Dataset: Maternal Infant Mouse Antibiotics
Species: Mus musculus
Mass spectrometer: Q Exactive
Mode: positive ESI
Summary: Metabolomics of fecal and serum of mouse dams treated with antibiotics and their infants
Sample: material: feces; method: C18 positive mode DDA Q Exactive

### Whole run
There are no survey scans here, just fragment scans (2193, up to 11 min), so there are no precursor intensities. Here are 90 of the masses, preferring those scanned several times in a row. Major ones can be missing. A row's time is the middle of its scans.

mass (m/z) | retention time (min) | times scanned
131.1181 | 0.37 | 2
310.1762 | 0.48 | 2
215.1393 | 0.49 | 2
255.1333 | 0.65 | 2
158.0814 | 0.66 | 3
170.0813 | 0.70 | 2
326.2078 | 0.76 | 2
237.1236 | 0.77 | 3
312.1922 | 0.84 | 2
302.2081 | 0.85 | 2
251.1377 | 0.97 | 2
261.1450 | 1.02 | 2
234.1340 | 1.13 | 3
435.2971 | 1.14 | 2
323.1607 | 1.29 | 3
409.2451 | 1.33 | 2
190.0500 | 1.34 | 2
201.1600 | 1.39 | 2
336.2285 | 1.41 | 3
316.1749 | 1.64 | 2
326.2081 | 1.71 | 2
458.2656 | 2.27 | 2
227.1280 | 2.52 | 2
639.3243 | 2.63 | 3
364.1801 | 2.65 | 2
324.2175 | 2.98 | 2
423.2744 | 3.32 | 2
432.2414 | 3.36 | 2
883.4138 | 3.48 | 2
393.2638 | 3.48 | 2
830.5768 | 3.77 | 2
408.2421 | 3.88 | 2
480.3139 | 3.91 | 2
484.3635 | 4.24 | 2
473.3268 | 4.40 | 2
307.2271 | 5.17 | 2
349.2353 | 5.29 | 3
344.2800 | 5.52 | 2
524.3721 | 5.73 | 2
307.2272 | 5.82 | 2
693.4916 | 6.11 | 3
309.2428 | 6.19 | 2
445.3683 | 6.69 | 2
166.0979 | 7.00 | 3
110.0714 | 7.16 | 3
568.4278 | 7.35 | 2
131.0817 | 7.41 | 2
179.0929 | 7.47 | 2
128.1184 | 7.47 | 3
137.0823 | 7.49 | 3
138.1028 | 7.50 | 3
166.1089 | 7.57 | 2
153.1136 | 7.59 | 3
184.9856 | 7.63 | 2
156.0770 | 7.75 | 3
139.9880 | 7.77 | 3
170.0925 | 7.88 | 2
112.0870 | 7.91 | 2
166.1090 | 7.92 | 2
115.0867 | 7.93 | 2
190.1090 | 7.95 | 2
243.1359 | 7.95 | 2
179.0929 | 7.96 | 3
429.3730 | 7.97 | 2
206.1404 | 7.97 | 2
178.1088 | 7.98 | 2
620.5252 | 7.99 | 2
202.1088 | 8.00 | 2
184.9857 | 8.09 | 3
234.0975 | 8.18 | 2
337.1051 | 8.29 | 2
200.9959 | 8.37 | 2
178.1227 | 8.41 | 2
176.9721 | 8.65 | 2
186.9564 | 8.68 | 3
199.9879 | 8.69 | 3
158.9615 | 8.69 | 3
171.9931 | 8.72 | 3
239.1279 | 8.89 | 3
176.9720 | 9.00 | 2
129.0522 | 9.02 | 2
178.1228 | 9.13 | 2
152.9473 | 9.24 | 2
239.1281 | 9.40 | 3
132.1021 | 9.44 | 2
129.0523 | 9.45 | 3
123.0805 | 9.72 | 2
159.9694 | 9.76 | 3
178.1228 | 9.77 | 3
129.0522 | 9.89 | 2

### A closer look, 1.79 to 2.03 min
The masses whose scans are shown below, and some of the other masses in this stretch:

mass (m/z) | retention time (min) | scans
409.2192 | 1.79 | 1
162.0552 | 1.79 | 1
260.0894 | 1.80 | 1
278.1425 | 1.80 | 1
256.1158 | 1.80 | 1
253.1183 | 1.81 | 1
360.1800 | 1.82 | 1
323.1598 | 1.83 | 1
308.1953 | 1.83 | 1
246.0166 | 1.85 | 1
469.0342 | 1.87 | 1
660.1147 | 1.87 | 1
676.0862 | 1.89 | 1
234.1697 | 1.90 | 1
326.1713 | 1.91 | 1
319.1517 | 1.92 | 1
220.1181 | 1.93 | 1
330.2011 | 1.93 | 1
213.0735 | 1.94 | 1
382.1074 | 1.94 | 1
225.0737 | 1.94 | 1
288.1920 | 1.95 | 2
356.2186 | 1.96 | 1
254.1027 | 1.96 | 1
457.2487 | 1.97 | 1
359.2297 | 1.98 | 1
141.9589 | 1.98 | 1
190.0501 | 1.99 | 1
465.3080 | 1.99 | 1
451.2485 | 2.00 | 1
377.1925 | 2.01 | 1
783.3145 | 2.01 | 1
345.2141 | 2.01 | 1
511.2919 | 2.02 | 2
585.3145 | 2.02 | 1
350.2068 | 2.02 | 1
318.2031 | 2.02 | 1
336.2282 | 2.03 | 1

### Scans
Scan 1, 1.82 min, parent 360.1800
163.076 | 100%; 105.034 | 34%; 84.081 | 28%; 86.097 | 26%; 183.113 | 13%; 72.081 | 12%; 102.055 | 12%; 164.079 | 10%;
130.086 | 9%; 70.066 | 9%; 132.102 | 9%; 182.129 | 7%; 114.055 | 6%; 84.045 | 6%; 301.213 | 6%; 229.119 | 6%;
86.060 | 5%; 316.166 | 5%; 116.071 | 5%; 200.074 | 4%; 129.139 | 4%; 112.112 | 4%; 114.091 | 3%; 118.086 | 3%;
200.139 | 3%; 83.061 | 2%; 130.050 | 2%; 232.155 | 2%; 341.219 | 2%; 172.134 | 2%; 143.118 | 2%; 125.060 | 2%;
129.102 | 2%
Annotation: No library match. Ranked ion formulas (unconfirmed): C20H26NO5+ 0.16. By mass alone: 132.102 C6H14NO2+, 130.086 C6H12NO2+, 114.055 C5H8NO2+, 102.055 C4H8NO2+, 86.097 C5H12N+, 86.060 C4H8NO+, 84.081 C5H10N+, 84.045 C4H6NO+, 72.081 C4H10N+, 70.066 C4H8N+. Possible markers: 86.097 (leucine or isoleucine immonium), 84.081 (lysine or pipecolate immonium).

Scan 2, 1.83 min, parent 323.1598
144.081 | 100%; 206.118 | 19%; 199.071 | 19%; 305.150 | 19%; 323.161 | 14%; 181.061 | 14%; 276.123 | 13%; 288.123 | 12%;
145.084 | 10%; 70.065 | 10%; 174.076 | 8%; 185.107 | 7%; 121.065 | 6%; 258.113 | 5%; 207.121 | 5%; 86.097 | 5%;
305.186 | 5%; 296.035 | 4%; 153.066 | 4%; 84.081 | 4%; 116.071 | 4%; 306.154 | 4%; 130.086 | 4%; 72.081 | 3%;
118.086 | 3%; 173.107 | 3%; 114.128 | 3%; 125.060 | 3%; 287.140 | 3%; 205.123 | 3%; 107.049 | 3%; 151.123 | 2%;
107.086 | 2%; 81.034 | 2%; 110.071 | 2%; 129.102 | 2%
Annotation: Likely formula C16H22N2O5 ([M+H]+, ion C16H23N2O5+). Confidence 0.89.
Assigned peaks: 323.161: precursor; 305.150: C16H21N2O4+ loss of H2O; 288.123: C16H18NO4+ loss of H2O + NH3; 276.123: C15H18NO4+ loss of CH5NO; 258.113: C15H16NO3+; 206.118: C12H16NO2+ loss of C4H7NO3; 199.071: C8H11N2O4+ loss of C8H12O; 185.107: C12H13N2+ loss of C4H10O5; 181.061: C8H9N2O3+ loss of C8H14O2; 174.076: C7H12NO4+ loss of C9H11NO; 153.066: C7H9N2O2+ loss of C9H14O3; 144.081: C10H10N+ loss of C6H13NO5; 121.065: C8H9O+; 116.071: C5H10NO2+; 86.097: C5H12N+; 84.081: C5H10N+; 70.065: C4H8N+
Ranked candidates for C16H22N2O5 [M+H]+: OCC1OC(O)C(NCCc2c[nH]c3ccccc23)C(O)C1O (in silico): 0.07; NCCc1cn(C2OC(CO)C(O)C(O)C2O)c2ccccc12: 0.06; OCC1OC(NCCc2c[nH]c3ccccc23)C(O)C(O)C1O (in silico): 0.03; none of these: 0.84

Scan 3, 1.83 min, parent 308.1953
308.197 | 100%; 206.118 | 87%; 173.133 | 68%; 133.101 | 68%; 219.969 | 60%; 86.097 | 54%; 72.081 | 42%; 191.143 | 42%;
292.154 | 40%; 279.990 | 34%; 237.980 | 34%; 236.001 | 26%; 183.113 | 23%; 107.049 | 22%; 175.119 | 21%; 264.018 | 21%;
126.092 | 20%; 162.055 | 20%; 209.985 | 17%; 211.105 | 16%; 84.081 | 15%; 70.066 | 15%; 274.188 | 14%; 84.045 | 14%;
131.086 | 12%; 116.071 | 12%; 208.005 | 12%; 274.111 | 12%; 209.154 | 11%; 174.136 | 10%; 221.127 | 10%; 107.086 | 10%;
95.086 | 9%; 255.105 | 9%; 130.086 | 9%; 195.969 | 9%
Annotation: Ion formula probably C16H26N3O3+. Confidence 0.72.
Assigned peaks: 308.197: precursor; 209.154: C13H21O2+ loss of C3H5N3O; 206.118: C12H16NO2+ loss of C4H10N2O; 191.143: C13H19O+ loss of C3H7N3O2; 183.113: C9H15N2O2+ loss of C7H11NO; 173.133: C13H17+ loss of C3H9N3O3; 162.055: C9H8NO2+ loss of C7H18N2O; 133.101: C10H13+ loss of C6H13N3O3; 131.086: C10H11+ loss of C6H15N3O3; 130.086: C6H12NO2+ loss of C10H14N2O; 126.092: C7H12NO+ loss of C9H14N2O2; 116.071: C5H10NO2+ loss of C11H16N2O; 107.086: C8H11+; 107.049: C7H7O+; 95.086: C7H11+; 86.097: C5H12N+; 84.081: C5H10N+; 84.045: C4H6NO+; 72.081: C4H10N+; 70.066: C4H8N+

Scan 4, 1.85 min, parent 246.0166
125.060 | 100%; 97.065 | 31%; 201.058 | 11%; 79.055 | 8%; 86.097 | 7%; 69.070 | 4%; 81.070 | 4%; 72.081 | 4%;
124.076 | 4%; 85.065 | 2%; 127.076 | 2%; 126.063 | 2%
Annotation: Likely formula C10H9NO4 ([M+K]+, ion C10H9KNO4+). This ion alone may not settle the call. Confidence 0.76.
Assigned peaks: 125.060: C7H9O2+ loss of C3KNO2; 79.055: C6H7+ loss of C4H2KNO4

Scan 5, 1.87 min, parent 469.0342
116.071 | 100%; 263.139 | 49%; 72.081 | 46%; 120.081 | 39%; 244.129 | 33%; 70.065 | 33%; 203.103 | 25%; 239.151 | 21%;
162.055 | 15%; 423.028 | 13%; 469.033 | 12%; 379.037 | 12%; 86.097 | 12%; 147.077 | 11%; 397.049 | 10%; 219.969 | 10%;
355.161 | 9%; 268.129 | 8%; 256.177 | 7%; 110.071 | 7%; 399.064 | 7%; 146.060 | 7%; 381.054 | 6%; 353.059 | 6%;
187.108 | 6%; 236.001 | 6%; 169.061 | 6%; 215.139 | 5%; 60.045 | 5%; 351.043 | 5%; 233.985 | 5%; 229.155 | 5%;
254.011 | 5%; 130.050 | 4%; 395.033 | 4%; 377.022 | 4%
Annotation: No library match. Formula: undetermined. Precursor loses CH2O2 to 423.028. By mass alone: 169.061 C7H9N2O3+, 147.077 C5H11N2O3+, 120.081 C8H10N+, 116.071 C5H10NO2+, 110.071 C5H8N3+, 86.097 C5H12N+, 72.081 C4H10N+, 70.065 C4H8N+. Possible markers: 120.081 (phenylalanine immonium), 70.065 (proline immonium).

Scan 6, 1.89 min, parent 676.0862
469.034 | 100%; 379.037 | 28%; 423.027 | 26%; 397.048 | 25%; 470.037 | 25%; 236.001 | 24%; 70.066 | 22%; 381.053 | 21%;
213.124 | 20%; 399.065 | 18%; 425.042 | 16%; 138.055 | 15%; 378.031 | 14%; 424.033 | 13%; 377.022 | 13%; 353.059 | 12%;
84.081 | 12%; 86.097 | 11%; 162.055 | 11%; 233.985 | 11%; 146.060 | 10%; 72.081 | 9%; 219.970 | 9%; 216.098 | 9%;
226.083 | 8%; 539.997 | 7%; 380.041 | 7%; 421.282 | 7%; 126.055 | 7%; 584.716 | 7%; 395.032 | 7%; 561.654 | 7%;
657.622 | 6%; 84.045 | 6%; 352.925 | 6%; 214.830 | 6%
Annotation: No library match. Formula: undetermined. By mass alone: 138.055 C7H8NO2+, 126.055 C6H8NO2+, 86.097 C5H12N+, 84.081 C5H10N+, 84.045 C4H6NO+, 72.081 C4H10N+, 70.066 C4H8N+. Possible markers: 70.066 (proline immonium).

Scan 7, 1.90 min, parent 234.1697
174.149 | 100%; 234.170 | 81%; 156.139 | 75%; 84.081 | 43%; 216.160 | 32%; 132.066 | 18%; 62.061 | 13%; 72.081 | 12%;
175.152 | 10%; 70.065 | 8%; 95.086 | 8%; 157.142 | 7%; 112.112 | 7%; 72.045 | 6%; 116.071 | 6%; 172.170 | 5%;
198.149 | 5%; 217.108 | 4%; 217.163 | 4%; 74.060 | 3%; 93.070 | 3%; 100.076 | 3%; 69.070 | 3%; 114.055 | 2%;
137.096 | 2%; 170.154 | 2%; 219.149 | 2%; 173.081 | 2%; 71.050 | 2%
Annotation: Ion formula C11H24NO4+; adduct and structure open. Confidence 1.00.
Assigned peaks: 234.170: precursor; 216.160: C11H22NO3+ loss of H2O; 198.149: C11H20NO2+ loss of 2 H2O; 174.149: C9H20NO2+ loss of C2H4O2; 172.170: C10H22NO+ loss of CH2O3; 156.139: C9H18NO+ loss of C2H6O3; 132.066: C5H10NO3+ loss of C6H14O; 116.071: C5H10NO2+ loss of C6H14O2; 112.112: C7H14N+ loss of C4H10O4; 95.086: C7H11+; 84.081: C5H10N+ loss of C6H14O4; 72.081: C4H10N+ loss of C7H14O4; 72.045: C3H6NO+ loss of C8H18O3; 70.065: C4H8N+ loss of C7H16O4; 62.061: C2H8NO+ loss of C9H16O3

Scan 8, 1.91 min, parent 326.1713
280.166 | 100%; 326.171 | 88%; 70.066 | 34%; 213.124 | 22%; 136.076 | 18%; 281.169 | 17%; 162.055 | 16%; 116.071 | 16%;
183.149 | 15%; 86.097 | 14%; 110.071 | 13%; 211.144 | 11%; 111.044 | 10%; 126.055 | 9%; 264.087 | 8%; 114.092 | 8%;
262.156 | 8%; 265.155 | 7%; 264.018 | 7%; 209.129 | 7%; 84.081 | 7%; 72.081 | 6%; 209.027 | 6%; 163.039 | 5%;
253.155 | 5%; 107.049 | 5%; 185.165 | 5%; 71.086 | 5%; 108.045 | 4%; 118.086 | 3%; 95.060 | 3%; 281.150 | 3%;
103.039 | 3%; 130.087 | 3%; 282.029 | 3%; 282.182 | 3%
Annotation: Likely formula C15H23N3O5 ([M+H]+, ion C15H24N3O5+). Confidence 0.78.
Assigned peaks: 326.171: precursor; 280.166: C14H22N3O3+ loss of CH2O2; 265.155: C14H21N2O3+ loss of CH3NO2; 262.156: C14H20N3O2+ loss of CH2O2 + H2O; 253.155: C13H21N2O3+ loss of C2H3NO2; 213.124: C10H17N2O3+ loss of C5H7NO2; 211.144: C11H19N2O2+ loss of C4H5NO3; 209.129: C11H17N2O2+ loss of C4H7NO3; 185.165: C10H21N2O+ loss of C5H3NO4; 183.149: C10H19N2O+ loss of C5H5NO4; 163.039: C9H7O3+ loss of C6H17N3O2; 162.055: C9H8NO2+ loss of C6H16N2O3; 136.076: C8H10NO+ loss of C7H14N2O4; 126.055: C6H8NO2+; 116.071: C5H10NO2+; 114.092: C6H12NO+; 111.044: C6H7O2+; 110.071: C5H8N3+; 107.049: C7H7O+; 86.097: C5H12N+; 84.081: C5H10N+; 72.081: C4H10N+; 71.086: C5H11+; 70.066: C4H8N+

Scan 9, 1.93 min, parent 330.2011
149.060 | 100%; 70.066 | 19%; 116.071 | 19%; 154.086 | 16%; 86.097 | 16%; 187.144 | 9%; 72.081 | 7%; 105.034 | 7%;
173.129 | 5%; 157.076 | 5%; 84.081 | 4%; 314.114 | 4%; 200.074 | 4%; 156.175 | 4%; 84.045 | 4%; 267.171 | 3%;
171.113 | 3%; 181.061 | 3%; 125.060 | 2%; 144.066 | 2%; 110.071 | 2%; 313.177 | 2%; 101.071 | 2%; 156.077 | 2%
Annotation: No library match. Formula: undetermined. By mass alone: 154.086 C8H12NO2+, 116.071 C5H10NO2+, 86.097 C5H12N+, 72.081 C4H10N+, 70.066 C4H8N+. Possible markers: 86.097 (leucine or isoleucine immonium), 70.066 (proline immonium).

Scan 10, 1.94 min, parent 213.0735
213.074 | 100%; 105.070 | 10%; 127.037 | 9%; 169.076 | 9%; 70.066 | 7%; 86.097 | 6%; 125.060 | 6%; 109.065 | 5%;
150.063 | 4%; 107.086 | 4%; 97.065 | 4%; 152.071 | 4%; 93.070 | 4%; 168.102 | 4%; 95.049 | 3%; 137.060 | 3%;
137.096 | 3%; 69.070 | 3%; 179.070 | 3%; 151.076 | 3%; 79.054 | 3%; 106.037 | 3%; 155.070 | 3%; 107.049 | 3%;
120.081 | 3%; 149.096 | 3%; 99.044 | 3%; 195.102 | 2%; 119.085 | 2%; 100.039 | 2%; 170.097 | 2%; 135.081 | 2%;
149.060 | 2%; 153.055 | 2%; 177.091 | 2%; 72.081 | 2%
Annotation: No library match. Formula: undetermined. By mass alone: 120.081 C8H10N+, 99.044 C5H7O2+, 97.065 C6H9O+, 70.066 C4H8N+, 69.070 C5H9+. Possible markers: 120.081 (phenylalanine immonium), 70.066 (proline immonium).

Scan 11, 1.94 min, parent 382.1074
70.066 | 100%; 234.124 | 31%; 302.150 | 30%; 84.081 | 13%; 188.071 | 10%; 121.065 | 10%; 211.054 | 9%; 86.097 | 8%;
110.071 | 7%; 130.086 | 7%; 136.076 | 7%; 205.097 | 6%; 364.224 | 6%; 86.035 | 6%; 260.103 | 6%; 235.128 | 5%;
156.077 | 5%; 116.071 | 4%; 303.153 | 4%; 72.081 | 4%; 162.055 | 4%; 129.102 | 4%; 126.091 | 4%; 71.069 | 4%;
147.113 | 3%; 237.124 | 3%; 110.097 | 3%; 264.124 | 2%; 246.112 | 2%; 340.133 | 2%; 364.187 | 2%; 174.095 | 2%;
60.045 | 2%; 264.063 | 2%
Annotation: Ion formula probably C16H20N3O6S+. Confidence 0.72. Likely class: Carboxylic acids and derivatives.
Assigned peaks: 302.150: C16H20N3O3+ loss of SO3; 260.103: C13H14N3O3+ loss of C3H6O3S; 234.124: C12H16N3O2+ loss of C4H4O4S; 211.054: C9H11N2O2S+ loss of C7H9NO4; 205.097: C11H13N2O2+ loss of C5H7NO4S; 188.071: C11H10NO2+ loss of C5H10N2O4S; 162.055: C9H8NO2+; 156.077: C6H10N3O2+; 136.076: C8H10NO+; 130.086: C6H12NO2+; 121.065: C8H9O+; 116.071: C5H10NO2+; 110.071: C5H8N3+; 86.097: C5H12N+; 84.081: C5H10N+; 72.081: C4H10N+; 70.066: C4H8N+
Ranked candidates for C16H19N3O6S [M+H]+: O=C(O)C(Cc1cn(S(=O)(=O)O)c2ccccc12)NC(=O)C1CCCN1 (in silico): 0.13; none of these: 0.87

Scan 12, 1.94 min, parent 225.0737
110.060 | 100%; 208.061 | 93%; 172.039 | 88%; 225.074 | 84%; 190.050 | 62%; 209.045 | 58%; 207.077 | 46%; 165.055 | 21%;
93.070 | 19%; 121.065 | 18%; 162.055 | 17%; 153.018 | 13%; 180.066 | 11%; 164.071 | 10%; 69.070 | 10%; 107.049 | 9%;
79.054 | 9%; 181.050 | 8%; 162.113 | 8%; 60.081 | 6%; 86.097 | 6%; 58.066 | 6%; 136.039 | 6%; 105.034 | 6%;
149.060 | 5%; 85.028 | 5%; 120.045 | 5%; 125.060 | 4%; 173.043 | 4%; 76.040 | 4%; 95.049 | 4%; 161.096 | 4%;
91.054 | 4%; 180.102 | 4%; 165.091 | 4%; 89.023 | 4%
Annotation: Ion formula C9H14NaO5+; adduct and structure open. This ion alone may not settle the call. Much of the strong signal is not assigned to this ion.

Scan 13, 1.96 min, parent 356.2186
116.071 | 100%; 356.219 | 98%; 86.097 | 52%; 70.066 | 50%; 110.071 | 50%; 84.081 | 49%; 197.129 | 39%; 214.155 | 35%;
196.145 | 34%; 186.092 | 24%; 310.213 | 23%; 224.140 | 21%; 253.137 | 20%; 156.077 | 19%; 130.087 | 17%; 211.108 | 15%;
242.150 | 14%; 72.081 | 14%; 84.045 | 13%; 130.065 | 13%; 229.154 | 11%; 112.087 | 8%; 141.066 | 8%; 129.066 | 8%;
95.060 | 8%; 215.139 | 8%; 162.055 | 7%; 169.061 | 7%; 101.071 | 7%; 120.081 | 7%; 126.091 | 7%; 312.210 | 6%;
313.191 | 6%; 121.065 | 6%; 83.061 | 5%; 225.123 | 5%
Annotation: Ion formula C17H30N3O5+; adduct and structure open. This scan alone may not settle the call. Confidence 0.96.
Assigned peaks: 356.219: precursor; 310.213: C16H28N3O3+ loss of CH2O2; 242.150: C11H20N3O3+ loss of C6H10O2; 229.154: C11H21N2O3+ loss of C6H9NO2; 225.123: C11H17N2O3+ loss of C6H13NO2; 224.140: C11H18N3O2+ loss of C6H12O3; 215.139: C10H19N2O3+ loss of C7H11NO2; 214.155: C10H20N3O2+ loss of C7H10O3; 211.108: C10H15N2O3+ loss of C7H15NO2; 197.129: C10H17N2O2+ loss of C7H13NO3; 196.145: C10H18N3O+ loss of C7H12O4; 186.092: C12H12NO+; 169.061: C7H9N2O3+ loss of C10H21NO2; 162.055: C9H8NO2+; 156.077: C6H10N3O2+; 141.066: C6H9N2O2+; 130.087: C6H12NO2+; 130.065: C9H8N+; 129.066: C5H9N2O2+; 126.091: C7H12NO+; 121.065: C8H9O+; 120.081: C8H10N+; 116.071: C5H10NO2+; 112.087: C5H10N3+; 110.071: C5H8N3+; 101.071: C4H9N2O+; 95.060: C5H7N2+; 86.097: C5H12N+; 84.081: C5H10N+; 84.045: C4H6NO+; 83.061: C4H7N2+; 72.081: C4H10N+; 70.066: C4H8N+

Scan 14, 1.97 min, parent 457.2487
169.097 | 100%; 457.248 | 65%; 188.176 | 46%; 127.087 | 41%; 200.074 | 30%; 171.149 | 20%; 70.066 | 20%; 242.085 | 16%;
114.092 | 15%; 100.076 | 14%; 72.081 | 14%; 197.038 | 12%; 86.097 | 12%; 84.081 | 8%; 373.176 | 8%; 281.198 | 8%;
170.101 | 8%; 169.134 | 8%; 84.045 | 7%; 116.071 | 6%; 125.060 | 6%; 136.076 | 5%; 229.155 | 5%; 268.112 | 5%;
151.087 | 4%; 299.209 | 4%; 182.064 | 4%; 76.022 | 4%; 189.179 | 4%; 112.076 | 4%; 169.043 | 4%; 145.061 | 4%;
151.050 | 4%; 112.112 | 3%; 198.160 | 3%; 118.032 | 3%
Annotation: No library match. Ranked ion formulas (unconfirmed): C21H37N4O5S+ 0.33. By mass alone: 171.149 C9H19N2O+, 169.134 C9H17N2O+, 169.097 C8H13N2O2+, 136.076 C8H10NO+, 127.087 C6H11N2O+, 125.060 C7H9O2+, 116.071 C5H10NO2+, 114.092 C6H12NO+, 100.076 C5H10NO+, 86.097 C5H12N+, 84.081 C5H10N+, 84.045 C4H6NO+, 72.081 C4H10N+, 70.066 C4H8N+. Possible markers: 70.066 (proline immonium).

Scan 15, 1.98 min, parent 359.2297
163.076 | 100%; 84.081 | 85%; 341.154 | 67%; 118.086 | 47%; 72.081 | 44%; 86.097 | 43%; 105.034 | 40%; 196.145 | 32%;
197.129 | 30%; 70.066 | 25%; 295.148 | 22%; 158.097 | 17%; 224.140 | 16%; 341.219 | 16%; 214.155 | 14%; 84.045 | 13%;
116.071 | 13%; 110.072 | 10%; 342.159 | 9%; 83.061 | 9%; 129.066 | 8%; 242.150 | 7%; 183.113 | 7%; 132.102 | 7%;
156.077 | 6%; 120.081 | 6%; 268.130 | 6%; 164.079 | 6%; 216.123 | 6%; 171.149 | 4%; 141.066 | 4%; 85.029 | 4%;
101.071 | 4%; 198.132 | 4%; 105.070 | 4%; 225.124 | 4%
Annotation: Likely formula C16H30N4O5 ([M+H]+, ion C16H31N4O5+). Confidence 0.95.
Assigned peaks: 341.219: C16H29N4O4+ loss of H2O; 242.150: C11H20N3O3+ loss of C5H11NO2; 224.140: C11H18N3O2+ loss of C5H13NO3; 216.123: C10H18NO4+ loss of C6H13N3O; 214.155: C10H20N3O2+ loss of C6H11NO3; 197.129: C10H17N2O2+ loss of C6H14N2O3; 196.145: C10H18N3O+ loss of C6H13NO4; 183.113: C9H15N2O2+ loss of C7H16N2O3; 171.149: C9H19N2O+ loss of C7H12N2O4; 163.076: C10H11O2+; 158.097: C11H12N+; 156.077: C6H10N3O2+; 141.066: C6H9N2O2+; 132.102: C6H14NO2+; 129.066: C5H9N2O2+; 120.081: C8H10N+; 118.086: C5H12NO2+; 116.071: C5H10NO2+; 110.072: C5H8N3+; 105.034: C7H5O+; 101.071: C4H9N2O+; 86.097: C5H12N+; 85.029: C4H5O2+; 84.081: C5H10N+; 84.045: C4H6NO+; 83.061: C4H7N2+; 72.081: C4H10N+; 70.066: C4H8N+

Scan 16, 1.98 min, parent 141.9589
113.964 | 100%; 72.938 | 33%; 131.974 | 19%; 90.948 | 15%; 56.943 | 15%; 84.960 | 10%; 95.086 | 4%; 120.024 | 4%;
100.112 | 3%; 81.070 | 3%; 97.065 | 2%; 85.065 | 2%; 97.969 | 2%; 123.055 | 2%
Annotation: Likely inorganic or metal-containing ion. Confidence 0.80.

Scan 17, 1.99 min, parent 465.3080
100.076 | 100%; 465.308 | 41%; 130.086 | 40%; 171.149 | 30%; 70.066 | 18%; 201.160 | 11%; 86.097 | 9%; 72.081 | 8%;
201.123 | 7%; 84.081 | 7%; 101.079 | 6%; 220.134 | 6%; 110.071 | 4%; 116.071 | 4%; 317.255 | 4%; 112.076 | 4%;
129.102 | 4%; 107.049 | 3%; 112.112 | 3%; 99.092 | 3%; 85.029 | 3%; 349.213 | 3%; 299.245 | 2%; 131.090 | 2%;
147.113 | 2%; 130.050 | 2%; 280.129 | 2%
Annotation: Likely formula C24H40N4O5 ([M+H]+, ion C24H41N4O5+). Confidence 0.75.
Assigned peaks: 465.308: precursor; 317.255: C15H33N4O3+ loss of C9H8O2; 220.134: C13H18NO2+; 201.160: C10H21N2O2+; 201.123: C9H17N2O3+; 171.149: C9H19N2O+; 130.086: C6H12NO2+; 116.071: C5H10NO2+; 112.076: C6H10NO+; 110.071: C5H8N3+; 100.076: C5H10NO+; 86.097: C5H12N+; 84.081: C5H10N+; 72.081: C4H10N+; 70.066: C4H8N+
Ranked candidates for C24H40N4O5 [M+H]+: CC(=O)NCCCNCCCCN(CCCNC(=O)C(C)O)C(=O)CCc1ccc(O)cc1 (in silico): 0.11; none of these: 0.89

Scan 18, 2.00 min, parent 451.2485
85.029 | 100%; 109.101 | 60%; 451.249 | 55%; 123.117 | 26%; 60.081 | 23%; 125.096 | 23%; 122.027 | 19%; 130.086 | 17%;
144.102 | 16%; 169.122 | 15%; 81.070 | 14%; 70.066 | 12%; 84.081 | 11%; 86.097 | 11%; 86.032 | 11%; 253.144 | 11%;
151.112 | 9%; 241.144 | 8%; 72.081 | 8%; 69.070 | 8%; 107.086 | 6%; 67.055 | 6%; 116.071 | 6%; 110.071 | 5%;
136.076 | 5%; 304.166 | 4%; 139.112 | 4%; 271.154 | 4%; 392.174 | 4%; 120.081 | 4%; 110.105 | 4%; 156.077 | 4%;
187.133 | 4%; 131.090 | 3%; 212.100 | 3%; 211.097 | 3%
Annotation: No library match. Formula: undetermined. By mass alone: 169.122 C10H17O2+, 151.112 C10H15O+, 144.102 C7H14NO2+, 136.076 C8H10NO+, 130.086 C6H12NO2+, 125.096 C8H13O+, 123.117 C9H15+, 116.071 C5H10NO2+, 110.071 C5H8N3+, 109.101 C8H13+, 107.086 C8H11+, 86.097 C5H12N+, 85.029 C4H5O2+, 84.081 C5H10N+, 81.070 C6H9+, 72.081 C4H10N+, 70.066 C4H8N+, 69.070 C5H9+, 67.055 C5H7+, 60.081 C3H10N+. Possible markers: 85.029 (the acylcarnitine marker).

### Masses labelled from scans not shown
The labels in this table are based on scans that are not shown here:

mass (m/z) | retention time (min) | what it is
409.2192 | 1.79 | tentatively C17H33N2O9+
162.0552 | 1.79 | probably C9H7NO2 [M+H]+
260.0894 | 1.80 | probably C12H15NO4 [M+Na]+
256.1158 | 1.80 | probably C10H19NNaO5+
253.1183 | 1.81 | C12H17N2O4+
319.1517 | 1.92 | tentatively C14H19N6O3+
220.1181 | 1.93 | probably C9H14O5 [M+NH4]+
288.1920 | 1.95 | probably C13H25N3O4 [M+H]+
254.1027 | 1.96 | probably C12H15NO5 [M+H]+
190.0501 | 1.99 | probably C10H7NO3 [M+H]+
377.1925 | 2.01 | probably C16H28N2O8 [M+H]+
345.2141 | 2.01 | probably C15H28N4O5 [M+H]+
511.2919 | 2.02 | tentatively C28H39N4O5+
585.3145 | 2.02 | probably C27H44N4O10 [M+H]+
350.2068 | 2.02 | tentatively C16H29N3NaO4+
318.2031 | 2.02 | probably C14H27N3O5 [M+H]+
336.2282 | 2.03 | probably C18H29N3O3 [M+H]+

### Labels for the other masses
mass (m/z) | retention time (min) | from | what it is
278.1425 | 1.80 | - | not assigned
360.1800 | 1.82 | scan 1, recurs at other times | not assigned (perhaps background, or a peak's tail)
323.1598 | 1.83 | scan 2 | probably C16H22N2O5 [M+H]+
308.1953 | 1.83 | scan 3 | tentatively C16H26N3O3+
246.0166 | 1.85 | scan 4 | probably C10H9NO4 [M+K]+
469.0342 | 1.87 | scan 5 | not assigned
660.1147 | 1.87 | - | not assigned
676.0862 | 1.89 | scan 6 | not assigned
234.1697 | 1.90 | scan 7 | C11H24NO4+
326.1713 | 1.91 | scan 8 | probably C15H23N3O5 [M+H]+
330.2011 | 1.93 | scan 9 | not assigned
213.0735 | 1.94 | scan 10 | not assigned
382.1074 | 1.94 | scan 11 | tentatively C16H20N3O6S+
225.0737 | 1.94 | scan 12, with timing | probably [M+Na]+ of the molecule that gives 220.1181 (C9H14O5)
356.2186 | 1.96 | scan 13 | probably C17H30N3O5+
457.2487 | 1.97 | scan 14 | not assigned
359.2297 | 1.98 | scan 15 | probably C16H30N4O5 [M+H]+
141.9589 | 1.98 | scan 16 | probably an inorganic or metal-containing ion
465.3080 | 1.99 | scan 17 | probably C24H40N4O5 [M+H]+
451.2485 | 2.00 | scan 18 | not assigned
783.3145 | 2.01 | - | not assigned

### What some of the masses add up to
- At 1.93 min, 2 masses probably come from one molecule, C9H14O5: 220.1181 [M+NH4]+ and 225.0737 [M+Na]+.